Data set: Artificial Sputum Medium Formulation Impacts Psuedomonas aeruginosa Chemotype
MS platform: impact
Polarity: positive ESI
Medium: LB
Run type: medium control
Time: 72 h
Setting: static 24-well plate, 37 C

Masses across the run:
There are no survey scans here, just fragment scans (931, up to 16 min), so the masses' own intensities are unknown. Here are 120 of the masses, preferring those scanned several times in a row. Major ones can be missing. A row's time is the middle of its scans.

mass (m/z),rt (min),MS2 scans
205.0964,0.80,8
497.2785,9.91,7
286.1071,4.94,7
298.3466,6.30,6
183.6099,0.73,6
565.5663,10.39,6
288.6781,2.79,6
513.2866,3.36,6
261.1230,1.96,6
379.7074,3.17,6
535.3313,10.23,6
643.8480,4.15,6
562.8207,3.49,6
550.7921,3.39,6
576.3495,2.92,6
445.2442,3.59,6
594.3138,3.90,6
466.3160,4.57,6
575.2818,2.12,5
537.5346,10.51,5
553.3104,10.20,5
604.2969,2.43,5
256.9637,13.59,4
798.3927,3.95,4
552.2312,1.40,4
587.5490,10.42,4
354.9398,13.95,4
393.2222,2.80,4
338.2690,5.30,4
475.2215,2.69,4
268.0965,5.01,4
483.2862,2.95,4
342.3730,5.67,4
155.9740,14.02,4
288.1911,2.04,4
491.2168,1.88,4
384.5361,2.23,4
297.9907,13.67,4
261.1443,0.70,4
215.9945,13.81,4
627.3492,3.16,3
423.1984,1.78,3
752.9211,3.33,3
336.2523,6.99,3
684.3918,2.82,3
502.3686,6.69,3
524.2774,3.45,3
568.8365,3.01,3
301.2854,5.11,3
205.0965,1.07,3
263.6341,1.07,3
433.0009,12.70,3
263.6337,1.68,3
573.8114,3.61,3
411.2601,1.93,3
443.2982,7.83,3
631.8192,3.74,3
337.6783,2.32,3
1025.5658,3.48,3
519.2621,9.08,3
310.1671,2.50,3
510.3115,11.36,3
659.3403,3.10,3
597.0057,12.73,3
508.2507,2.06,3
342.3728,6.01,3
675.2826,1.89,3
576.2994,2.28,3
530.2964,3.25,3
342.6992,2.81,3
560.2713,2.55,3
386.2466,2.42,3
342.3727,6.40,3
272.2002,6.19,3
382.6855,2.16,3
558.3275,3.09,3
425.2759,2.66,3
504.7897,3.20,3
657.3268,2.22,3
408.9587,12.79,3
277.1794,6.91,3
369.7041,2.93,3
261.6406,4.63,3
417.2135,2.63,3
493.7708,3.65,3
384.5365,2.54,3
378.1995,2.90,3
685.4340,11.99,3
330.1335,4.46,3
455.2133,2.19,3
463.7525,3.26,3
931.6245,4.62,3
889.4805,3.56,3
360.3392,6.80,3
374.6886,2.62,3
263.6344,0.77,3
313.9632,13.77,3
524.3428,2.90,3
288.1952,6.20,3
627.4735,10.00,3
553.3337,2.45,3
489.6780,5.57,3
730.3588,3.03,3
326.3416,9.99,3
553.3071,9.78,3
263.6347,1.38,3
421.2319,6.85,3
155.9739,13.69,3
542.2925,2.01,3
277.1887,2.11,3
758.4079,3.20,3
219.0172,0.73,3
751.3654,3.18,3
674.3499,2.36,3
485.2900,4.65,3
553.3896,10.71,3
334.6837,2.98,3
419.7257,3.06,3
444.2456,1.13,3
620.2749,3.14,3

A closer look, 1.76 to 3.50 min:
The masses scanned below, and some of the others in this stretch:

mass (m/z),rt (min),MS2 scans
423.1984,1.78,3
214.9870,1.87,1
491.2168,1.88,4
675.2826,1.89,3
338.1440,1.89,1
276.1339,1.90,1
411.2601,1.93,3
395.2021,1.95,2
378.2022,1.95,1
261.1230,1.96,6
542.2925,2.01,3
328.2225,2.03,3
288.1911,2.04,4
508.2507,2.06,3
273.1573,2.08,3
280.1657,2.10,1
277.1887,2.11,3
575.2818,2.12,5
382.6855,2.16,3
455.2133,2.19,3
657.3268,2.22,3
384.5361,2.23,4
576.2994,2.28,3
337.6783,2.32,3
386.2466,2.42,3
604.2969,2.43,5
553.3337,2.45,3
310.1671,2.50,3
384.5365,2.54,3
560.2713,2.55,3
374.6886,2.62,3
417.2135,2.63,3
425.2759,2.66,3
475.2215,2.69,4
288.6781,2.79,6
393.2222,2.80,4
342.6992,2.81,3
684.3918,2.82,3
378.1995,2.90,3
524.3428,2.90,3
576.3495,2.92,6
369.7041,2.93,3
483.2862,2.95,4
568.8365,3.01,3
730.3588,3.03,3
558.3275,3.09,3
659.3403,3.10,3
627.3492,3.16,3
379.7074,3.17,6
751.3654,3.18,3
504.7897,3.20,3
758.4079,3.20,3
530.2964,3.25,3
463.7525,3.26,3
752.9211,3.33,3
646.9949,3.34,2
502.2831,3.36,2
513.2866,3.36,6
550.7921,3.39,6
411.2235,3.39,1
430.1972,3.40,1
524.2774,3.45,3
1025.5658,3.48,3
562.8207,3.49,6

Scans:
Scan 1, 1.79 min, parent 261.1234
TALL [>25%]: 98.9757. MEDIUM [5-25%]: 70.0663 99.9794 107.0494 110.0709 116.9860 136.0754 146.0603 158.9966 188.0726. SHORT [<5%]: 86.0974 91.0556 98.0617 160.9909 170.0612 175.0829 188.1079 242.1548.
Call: Best ion formula, uncertain: C14H17N2O3+. This scan alone may not settle the call. Much of the strong signal is not assigned to this ion.

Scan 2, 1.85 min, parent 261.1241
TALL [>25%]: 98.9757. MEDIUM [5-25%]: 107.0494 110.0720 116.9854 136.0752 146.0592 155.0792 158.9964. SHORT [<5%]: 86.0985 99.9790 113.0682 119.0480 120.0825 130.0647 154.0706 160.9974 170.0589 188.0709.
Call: Ion formula C14H17N2O3+; adduct and structure open. Much of the strong signal is not assigned to this ion.

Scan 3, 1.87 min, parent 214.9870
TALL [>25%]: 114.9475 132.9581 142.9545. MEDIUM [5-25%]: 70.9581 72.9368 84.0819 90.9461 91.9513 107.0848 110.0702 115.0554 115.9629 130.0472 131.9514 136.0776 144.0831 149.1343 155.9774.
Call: Likely inorganic or metal-containing ion.

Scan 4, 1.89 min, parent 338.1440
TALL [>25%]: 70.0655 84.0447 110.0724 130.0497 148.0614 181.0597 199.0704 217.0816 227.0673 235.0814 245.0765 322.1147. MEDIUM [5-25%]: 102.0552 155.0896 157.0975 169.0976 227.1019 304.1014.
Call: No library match. No confident formula. Small ions: 130.0497 C5H8NO3+, 102.0552 C4H8NO2+, 84.0447 C4H6NO+, 70.0655 C4H8N+. Possible markers: 84.0447 (glutamate or glutamine fragment), 70.0655 (proline immonium).

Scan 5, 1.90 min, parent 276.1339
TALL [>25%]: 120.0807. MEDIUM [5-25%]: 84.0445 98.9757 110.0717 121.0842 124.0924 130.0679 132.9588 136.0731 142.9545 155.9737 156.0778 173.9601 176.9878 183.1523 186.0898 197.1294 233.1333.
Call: Best ion formula, uncertain: C14H18N3O3+.
Fragment ions:
  84.0445 C4H6NO+
  110.0717 C5H8N3+
  120.0807 C8H10N+
  186.0898 C12H12NO+

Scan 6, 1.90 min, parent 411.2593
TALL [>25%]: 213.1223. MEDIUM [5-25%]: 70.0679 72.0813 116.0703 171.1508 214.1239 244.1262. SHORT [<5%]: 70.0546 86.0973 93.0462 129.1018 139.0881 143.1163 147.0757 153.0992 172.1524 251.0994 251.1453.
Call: Likely CC(C)C(N)C(=O)NC(C(=O)N1CCCC1C(=O)N1CCCC1C(=O)O)C(C)C or a close isomer (C20H34N4O5, [M+H]+).
Fragment ions:
  72.0813 C4H10N+
  116.0703 C5H10NO2+
  213.1223 C10H17N2O3+

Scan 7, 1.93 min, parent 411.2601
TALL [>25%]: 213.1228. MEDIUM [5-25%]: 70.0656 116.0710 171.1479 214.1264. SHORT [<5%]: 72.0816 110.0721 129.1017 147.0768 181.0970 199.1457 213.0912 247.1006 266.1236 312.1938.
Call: Likely CC(C)C(N)C(=O)NC(C(=O)N1CCCC1C(=O)N1CCCC1C(=O)O)C(C)C or a close isomer (C20H34N4O5, [M+H]+). Class: Polypeptides.
Fragment ions:
  70.0656 C4H8N+
  116.0710 C5H10NO2+
  171.1479 C9H19N2O+
  213.1228 C10H17N2O3+

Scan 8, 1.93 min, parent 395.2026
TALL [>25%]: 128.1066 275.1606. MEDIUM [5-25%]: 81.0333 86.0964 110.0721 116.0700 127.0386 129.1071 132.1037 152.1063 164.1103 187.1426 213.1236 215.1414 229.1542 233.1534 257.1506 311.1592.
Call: Best ion formula, uncertain: C16H31N2O9+. Another ion of the same compound would help confirm this.
Fragment ions:
  81.0333 C5H5O+
  86.0964 C5H12N+
  116.0700 C5H10NO2+
  127.0386 C6H7O3+
  128.1066 C7H14NO+
  152.1063 C9H14NO+
  187.1426 C9H19N2O2+
  213.1236 C10H17N2O3+
  215.1414 C15H19O+
  229.1542 C11H21N2O3+
  233.1534 C15H21O2+
  257.1506 C12H21N2O4+
  275.1606 C12H23N2O5+
  311.1592 C15H23N2O5+

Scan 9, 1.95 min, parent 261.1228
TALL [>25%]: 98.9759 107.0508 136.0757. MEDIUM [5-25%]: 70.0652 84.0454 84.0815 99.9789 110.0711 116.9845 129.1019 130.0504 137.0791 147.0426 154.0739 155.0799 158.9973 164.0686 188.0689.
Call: Ion formula C14H17N2O3+; adduct and structure open. Much of the strong signal is not assigned to this ion.

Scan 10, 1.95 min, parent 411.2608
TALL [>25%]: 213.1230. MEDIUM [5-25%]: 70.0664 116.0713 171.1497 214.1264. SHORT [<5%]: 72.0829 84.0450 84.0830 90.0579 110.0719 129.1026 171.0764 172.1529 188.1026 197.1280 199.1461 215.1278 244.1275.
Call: Likely CC(C)C(N)C(=O)NC(C(=O)N1CCCC1C(=O)N1CCCC1C(=O)O)C(C)C or a close isomer (C20H34N4O5, [M+H]+). Class: Polypeptides.
Fragment ions:
  84.0450 C4H6NO+
  110.0719 C5H8N3+
  116.0713 C5H10NO2+
  171.1497 C9H19N2O+
  213.1230 C10H17N2O3+

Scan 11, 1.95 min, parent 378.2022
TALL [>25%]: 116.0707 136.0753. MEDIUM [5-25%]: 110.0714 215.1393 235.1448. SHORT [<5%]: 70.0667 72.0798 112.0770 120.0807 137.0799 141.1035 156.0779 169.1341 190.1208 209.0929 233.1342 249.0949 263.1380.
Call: Likely Tyr-Val-Pro, CC(C)C(NC(=O)C(N)Cc1ccc(O)cc1)C(=O)N1CCCC1C(=O)O or a close isomer (C19H27N3O5, [M+H]+). Class: Carboxylic acids and derivatives.
Fragment ions:
  110.0714 C5H8N3+
  116.0707 C5H10NO2+
  120.0807 C8H10N+
  136.0753 C8H10NO+
  215.1393 C10H19N2O3+
  235.1448 C13H19N2O2+
  263.1380 C14H19N2O3+

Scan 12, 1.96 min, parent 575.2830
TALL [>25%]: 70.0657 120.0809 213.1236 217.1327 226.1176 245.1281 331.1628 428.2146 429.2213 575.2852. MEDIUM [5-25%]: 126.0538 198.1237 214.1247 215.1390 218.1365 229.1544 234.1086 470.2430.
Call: Likely NC(=O)CCC(NC(=O)C1CCCN1C(=O)C1CCCN1C(=O)C(N)Cc1ccccc1)C(=O)NC(CO)C(=O)O or a close isomer (C27H38N6O8, [M+H]+). Class: Polypeptides. This scan alone may not settle the call.
Fragment ions:
  70.0657 C4H8N+
  120.0809 C8H10N+
  126.0538 C6H8NO2+
  198.1237 C9H16N3O2+
  213.1236 C10H17N2O3+
  215.1390 C10H19N2O3+
  217.1327 C13H17N2O+
  226.1176 C10H16N3O3+
  229.1544 C11H21N2O3+
  234.1086 C8H16N3O5+
  245.1281 C14H17N2O2+
  575.2852 C27H39N6O8+ precursor

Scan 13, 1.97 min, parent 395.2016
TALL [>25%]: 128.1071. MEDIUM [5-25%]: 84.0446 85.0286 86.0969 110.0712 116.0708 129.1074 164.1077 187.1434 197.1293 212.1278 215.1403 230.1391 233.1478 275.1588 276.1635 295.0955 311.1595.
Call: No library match. No confident formula. Precursor loses C6H10O5 to 233.1478. Small ions: 164.1077 C10H14NO+, 116.0708 C5H10NO2+, 86.0969 C5H12N+, 85.0286 C4H5O2+, 84.0446 C4H6NO+. Possible markers: 86.0969 (leucine or isoleucine immonium).

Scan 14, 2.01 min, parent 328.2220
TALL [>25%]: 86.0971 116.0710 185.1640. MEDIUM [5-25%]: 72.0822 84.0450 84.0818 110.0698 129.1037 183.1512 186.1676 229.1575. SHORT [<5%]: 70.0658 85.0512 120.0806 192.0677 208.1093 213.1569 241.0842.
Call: Likely formula C16H29N3O4 ([M+H]+, ion C16H30N3O4+). Class: Carboxylic acids and derivatives.
Fragment ions:
  70.0658 C4H8N+
  84.0450 C4H6NO+
  84.0818 C5H10N+
  86.0971 C5H12N+
  110.0698 C5H8N3+
  116.0710 C5H10NO2+
  185.1640 C10H21N2O+
Possible structures for C16H29N3O4 [M+H]+ (probability):
  Ile-Val-Pro, CCC(C)C(N)C(=O)NC(C(=O)N1CCCC1C(=O)O)C(C)C (10%)
  Val-Ile-Pro, CCC(C)C(NC(=O)C(N)C(C)C)C(=O)N1CCCC1C(=O)O (8%)
  Leu-Val-Pro, CC(C)CC(N)C(=O)NC(C(=O)N1CCCC1C(=O)O)C(C)C (6%)
  Val-Leu-Pro, CC(C)CC(NC(=O)C(N)C(C)C)C(=O)N1CCCC1C(=O)O (4%)
  something else (72%)

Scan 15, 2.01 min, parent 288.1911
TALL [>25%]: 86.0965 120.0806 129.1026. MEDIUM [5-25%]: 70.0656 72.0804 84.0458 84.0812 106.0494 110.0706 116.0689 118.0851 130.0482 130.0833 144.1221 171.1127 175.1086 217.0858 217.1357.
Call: Likely formula C13H25N3O4 ([M+H]+, ion C13H26N3O4+). This scan alone may not settle the call.
Fragment ions:
  70.0656 C4H8N+
  72.0804 C4H10N+
  84.0812 C5H10N+
  86.0965 C5H12N+
  106.0494 C3H8NO3+
  110.0706 C5H8N3+
  118.0851 C5H12NO2+
  120.0806 C8H10N+
  129.1026 C6H13N2O+
  171.1127 C8H15N2O2+
  175.1086 C7H15N2O3+
Possible structures for C13H25N3O4 [M+H]+ (probability):
  Gly-Ile-Val, CCC(C)C(NC(=O)CN)C(=O)NC(C(=O)O)C(C)C (7%)
  Gly-Val-Ile, CCC(C)C(NC(=O)C(NC(=O)CN)C(C)C)C(=O)O (5%)
  something else (88%)

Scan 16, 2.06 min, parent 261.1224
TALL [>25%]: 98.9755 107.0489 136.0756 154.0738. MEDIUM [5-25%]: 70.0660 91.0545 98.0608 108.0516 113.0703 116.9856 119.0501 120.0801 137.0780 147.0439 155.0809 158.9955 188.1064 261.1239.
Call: Likely cyclo(tyrosyl-prolyl), O=C1NC(Cc2ccc(O)cc2)C(=O)N2CCCC12 or a close isomer (C14H16N2O3, [M+H]+). Class: Carboxylic acids and derivatives.
Fragment ions:
  70.0660 C4H8N+
  91.0545 C7H7+
  98.0608 C5H8NO+
  107.0489 C7H7O+
  113.0703 C5H9N2O+
  119.0501 C8H7O+
  120.0801 C8H10N+
  136.0756 C8H10NO+
  147.0439 C9H7O2+
  155.0809 C7H11N2O2+
  188.1064 C12H14NO+
  261.1239 C14H17N2O3+ precursor

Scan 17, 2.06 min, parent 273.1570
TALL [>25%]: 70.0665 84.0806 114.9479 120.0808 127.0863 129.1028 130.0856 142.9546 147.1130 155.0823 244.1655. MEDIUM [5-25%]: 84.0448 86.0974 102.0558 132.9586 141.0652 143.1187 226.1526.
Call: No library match. No confident formula. Small ions: 143.1187 C7H15N2O+, 129.1028 C6H13N2O+, 120.0808 C8H10N+, 102.0558 C4H8NO2+, 86.0974 C5H12N+, 84.0806 C5H10N+, 84.0448 C4H6NO+. Possible markers: 120.0808 (phenylalanine immonium), 86.0974 (leucine or isoleucine immonium), 84.0806 (lysine or pipecolate immonium).

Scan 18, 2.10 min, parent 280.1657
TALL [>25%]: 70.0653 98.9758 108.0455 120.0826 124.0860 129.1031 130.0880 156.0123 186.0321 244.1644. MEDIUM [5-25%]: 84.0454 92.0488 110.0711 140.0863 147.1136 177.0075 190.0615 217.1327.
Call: Best ion formula, uncertain: C14H22N3O3+. Much of the strong signal is not assigned to this ion.

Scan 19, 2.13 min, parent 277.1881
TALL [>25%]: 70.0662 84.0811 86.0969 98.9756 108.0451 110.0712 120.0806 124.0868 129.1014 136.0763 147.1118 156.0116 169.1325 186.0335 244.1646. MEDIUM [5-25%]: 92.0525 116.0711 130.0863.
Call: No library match. No confident formula. Small ions: 147.1118 C6H15N2O2+, 116.0711 C5H10NO2+, 86.0969 C5H12N+, 84.0811 C5H10N+, 70.0662 C4H8N+. Possible markers: 86.0969 (leucine or isoleucine immonium), 84.0811 (lysine or pipecolate immonium), 70.0662 (proline immonium).

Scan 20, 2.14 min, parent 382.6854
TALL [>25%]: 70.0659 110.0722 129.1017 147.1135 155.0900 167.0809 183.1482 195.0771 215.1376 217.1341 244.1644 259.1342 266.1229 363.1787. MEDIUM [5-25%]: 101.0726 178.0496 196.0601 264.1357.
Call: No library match. No confident formula. Small ions: 70.0659 C4H8N+. Possible markers: 70.0659 (proline immonium).

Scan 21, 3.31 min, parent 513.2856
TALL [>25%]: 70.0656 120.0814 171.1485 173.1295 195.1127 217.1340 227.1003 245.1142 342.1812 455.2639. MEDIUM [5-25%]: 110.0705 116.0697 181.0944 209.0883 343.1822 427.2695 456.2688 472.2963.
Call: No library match. No confident formula. Small ions: 120.0814 C8H10N+, 116.0697 C5H10NO2+, 70.0656 C4H8N+. Possible markers: 120.0814 (phenylalanine immonium), 70.0656 (proline immonium).

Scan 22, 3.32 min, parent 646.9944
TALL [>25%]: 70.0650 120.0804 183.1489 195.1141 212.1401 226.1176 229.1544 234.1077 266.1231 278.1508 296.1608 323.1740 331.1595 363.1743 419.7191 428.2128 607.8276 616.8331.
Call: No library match. No confident formula. Small ions: 120.0804 C8H10N+, 70.0650 C4H8N+. Possible markers: 120.0804 (phenylalanine immonium), 70.0650 (proline immonium).

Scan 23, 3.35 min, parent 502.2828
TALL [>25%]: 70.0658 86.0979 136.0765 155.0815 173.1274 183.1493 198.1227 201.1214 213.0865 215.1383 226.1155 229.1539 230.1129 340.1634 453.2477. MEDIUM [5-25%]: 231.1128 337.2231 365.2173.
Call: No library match. No confident formula. Small ions: 136.0765 C8H10NO+, 70.0658 C4H8N+. Possible markers: 136.0765 (tyrosine immonium), 70.0658 (proline immonium).

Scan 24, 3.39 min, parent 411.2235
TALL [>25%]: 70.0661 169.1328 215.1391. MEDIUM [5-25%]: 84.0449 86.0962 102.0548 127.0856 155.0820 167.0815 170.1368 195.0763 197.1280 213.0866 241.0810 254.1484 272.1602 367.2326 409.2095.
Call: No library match. Candidate ion formulas, none certain: C19H31N4O6+ 0.09. Precursor loses CO2 to 367.2326. Small ions: 102.0548 C4H8NO2+, 86.0962 C5H12N+, 84.0449 C4H6NO+, 70.0661 C4H8N+. Possible markers: 84.0449 (glutamate or glutamine fragment), 70.0661 (proline immonium).

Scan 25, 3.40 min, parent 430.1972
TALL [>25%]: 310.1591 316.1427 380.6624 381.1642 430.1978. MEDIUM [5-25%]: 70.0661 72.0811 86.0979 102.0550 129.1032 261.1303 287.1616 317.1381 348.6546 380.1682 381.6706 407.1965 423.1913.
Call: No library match. No confident formula. Small ions: 129.1032 C6H13N2O+, 102.0550 C4H8NO2+, 72.0811 C4H10N+, 70.0661 C4H8N+. Possible markers: 70.0661 (proline immonium).

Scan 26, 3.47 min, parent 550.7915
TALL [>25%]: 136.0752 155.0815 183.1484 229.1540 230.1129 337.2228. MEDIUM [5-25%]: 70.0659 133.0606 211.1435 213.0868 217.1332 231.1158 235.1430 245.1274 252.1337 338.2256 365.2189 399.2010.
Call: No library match. No confident formula. Small ions: 70.0659 C4H8N+. Possible markers: 70.0659 (proline immonium).

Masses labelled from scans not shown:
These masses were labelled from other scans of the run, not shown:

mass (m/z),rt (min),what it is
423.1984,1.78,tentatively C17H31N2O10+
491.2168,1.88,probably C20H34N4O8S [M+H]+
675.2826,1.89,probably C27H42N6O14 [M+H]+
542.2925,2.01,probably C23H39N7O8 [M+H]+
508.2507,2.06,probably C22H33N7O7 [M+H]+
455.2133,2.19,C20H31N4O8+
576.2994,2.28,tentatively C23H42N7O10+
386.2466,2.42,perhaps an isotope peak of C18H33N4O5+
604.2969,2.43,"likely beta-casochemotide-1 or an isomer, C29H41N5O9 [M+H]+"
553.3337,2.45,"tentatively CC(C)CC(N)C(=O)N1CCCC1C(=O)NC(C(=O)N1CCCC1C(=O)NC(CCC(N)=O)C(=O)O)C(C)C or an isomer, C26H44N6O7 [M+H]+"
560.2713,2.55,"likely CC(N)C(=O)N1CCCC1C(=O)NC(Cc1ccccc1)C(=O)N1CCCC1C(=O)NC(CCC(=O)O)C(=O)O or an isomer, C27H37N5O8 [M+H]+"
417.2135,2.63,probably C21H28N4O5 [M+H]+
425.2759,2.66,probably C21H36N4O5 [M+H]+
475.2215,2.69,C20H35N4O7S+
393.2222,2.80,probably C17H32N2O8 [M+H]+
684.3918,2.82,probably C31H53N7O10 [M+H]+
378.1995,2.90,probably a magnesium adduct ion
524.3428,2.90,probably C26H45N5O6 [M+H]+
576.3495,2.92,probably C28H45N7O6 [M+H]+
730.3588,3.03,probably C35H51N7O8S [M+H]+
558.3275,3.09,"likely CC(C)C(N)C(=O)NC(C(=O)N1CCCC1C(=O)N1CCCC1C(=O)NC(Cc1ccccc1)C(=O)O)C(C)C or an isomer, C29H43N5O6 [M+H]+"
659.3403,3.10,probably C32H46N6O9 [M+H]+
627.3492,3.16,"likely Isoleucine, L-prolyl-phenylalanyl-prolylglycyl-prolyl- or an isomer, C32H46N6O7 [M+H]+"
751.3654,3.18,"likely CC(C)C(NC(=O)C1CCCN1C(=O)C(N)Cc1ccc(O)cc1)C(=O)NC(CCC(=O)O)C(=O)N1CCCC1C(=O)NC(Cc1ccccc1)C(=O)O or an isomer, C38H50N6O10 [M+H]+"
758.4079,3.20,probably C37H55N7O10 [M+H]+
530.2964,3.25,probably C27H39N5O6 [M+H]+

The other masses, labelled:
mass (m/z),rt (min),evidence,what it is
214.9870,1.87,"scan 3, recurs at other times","probably an inorganic or metal-containing ion (perhaps background, or a peak's tail)"
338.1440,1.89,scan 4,unknown
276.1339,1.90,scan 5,tentatively C14H18N3O3+
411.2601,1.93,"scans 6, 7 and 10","likely CC(C)C(N)C(=O)NC(C(=O)N1CCCC1C(=O)N1CCCC1C(=O)O)C(C)C or an isomer, C20H34N4O5 [M+H]+"
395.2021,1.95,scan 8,tentatively C16H31N2O9+
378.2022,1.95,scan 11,"likely Tyr-Val-Pro or an isomer, C19H27N3O5 [M+H]+"
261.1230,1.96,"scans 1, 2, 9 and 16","likely cyclo(tyrosyl-prolyl) or an isomer, C14H16N2O3 [M+H]+"
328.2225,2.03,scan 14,probably C16H29N3O4 [M+H]+
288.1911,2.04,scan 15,probably C13H25N3O4 [M+H]+
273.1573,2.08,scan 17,unknown
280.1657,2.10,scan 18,tentatively C14H22N3O3+ (the spectrum may be mixed)
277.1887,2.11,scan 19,unknown
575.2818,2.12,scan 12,"likely NC(=O)CCC(NC(=O)C1CCCN1C(=O)C1CCCN1C(=O)C(N)Cc1ccccc1)C(=O)NC(CO)C(=O)O or an isomer, C27H38N6O8 [M+H]+"
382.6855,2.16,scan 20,unknown
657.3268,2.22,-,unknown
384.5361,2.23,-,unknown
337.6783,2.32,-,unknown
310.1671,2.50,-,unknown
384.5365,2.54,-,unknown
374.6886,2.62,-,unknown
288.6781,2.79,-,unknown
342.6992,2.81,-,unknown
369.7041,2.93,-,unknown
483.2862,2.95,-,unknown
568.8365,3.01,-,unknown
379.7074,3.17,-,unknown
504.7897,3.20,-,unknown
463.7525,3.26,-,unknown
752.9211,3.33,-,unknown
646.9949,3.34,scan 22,unknown
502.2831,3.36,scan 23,unknown
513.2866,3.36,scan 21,unknown
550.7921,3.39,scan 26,unknown
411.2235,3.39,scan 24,unknown
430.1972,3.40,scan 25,unknown
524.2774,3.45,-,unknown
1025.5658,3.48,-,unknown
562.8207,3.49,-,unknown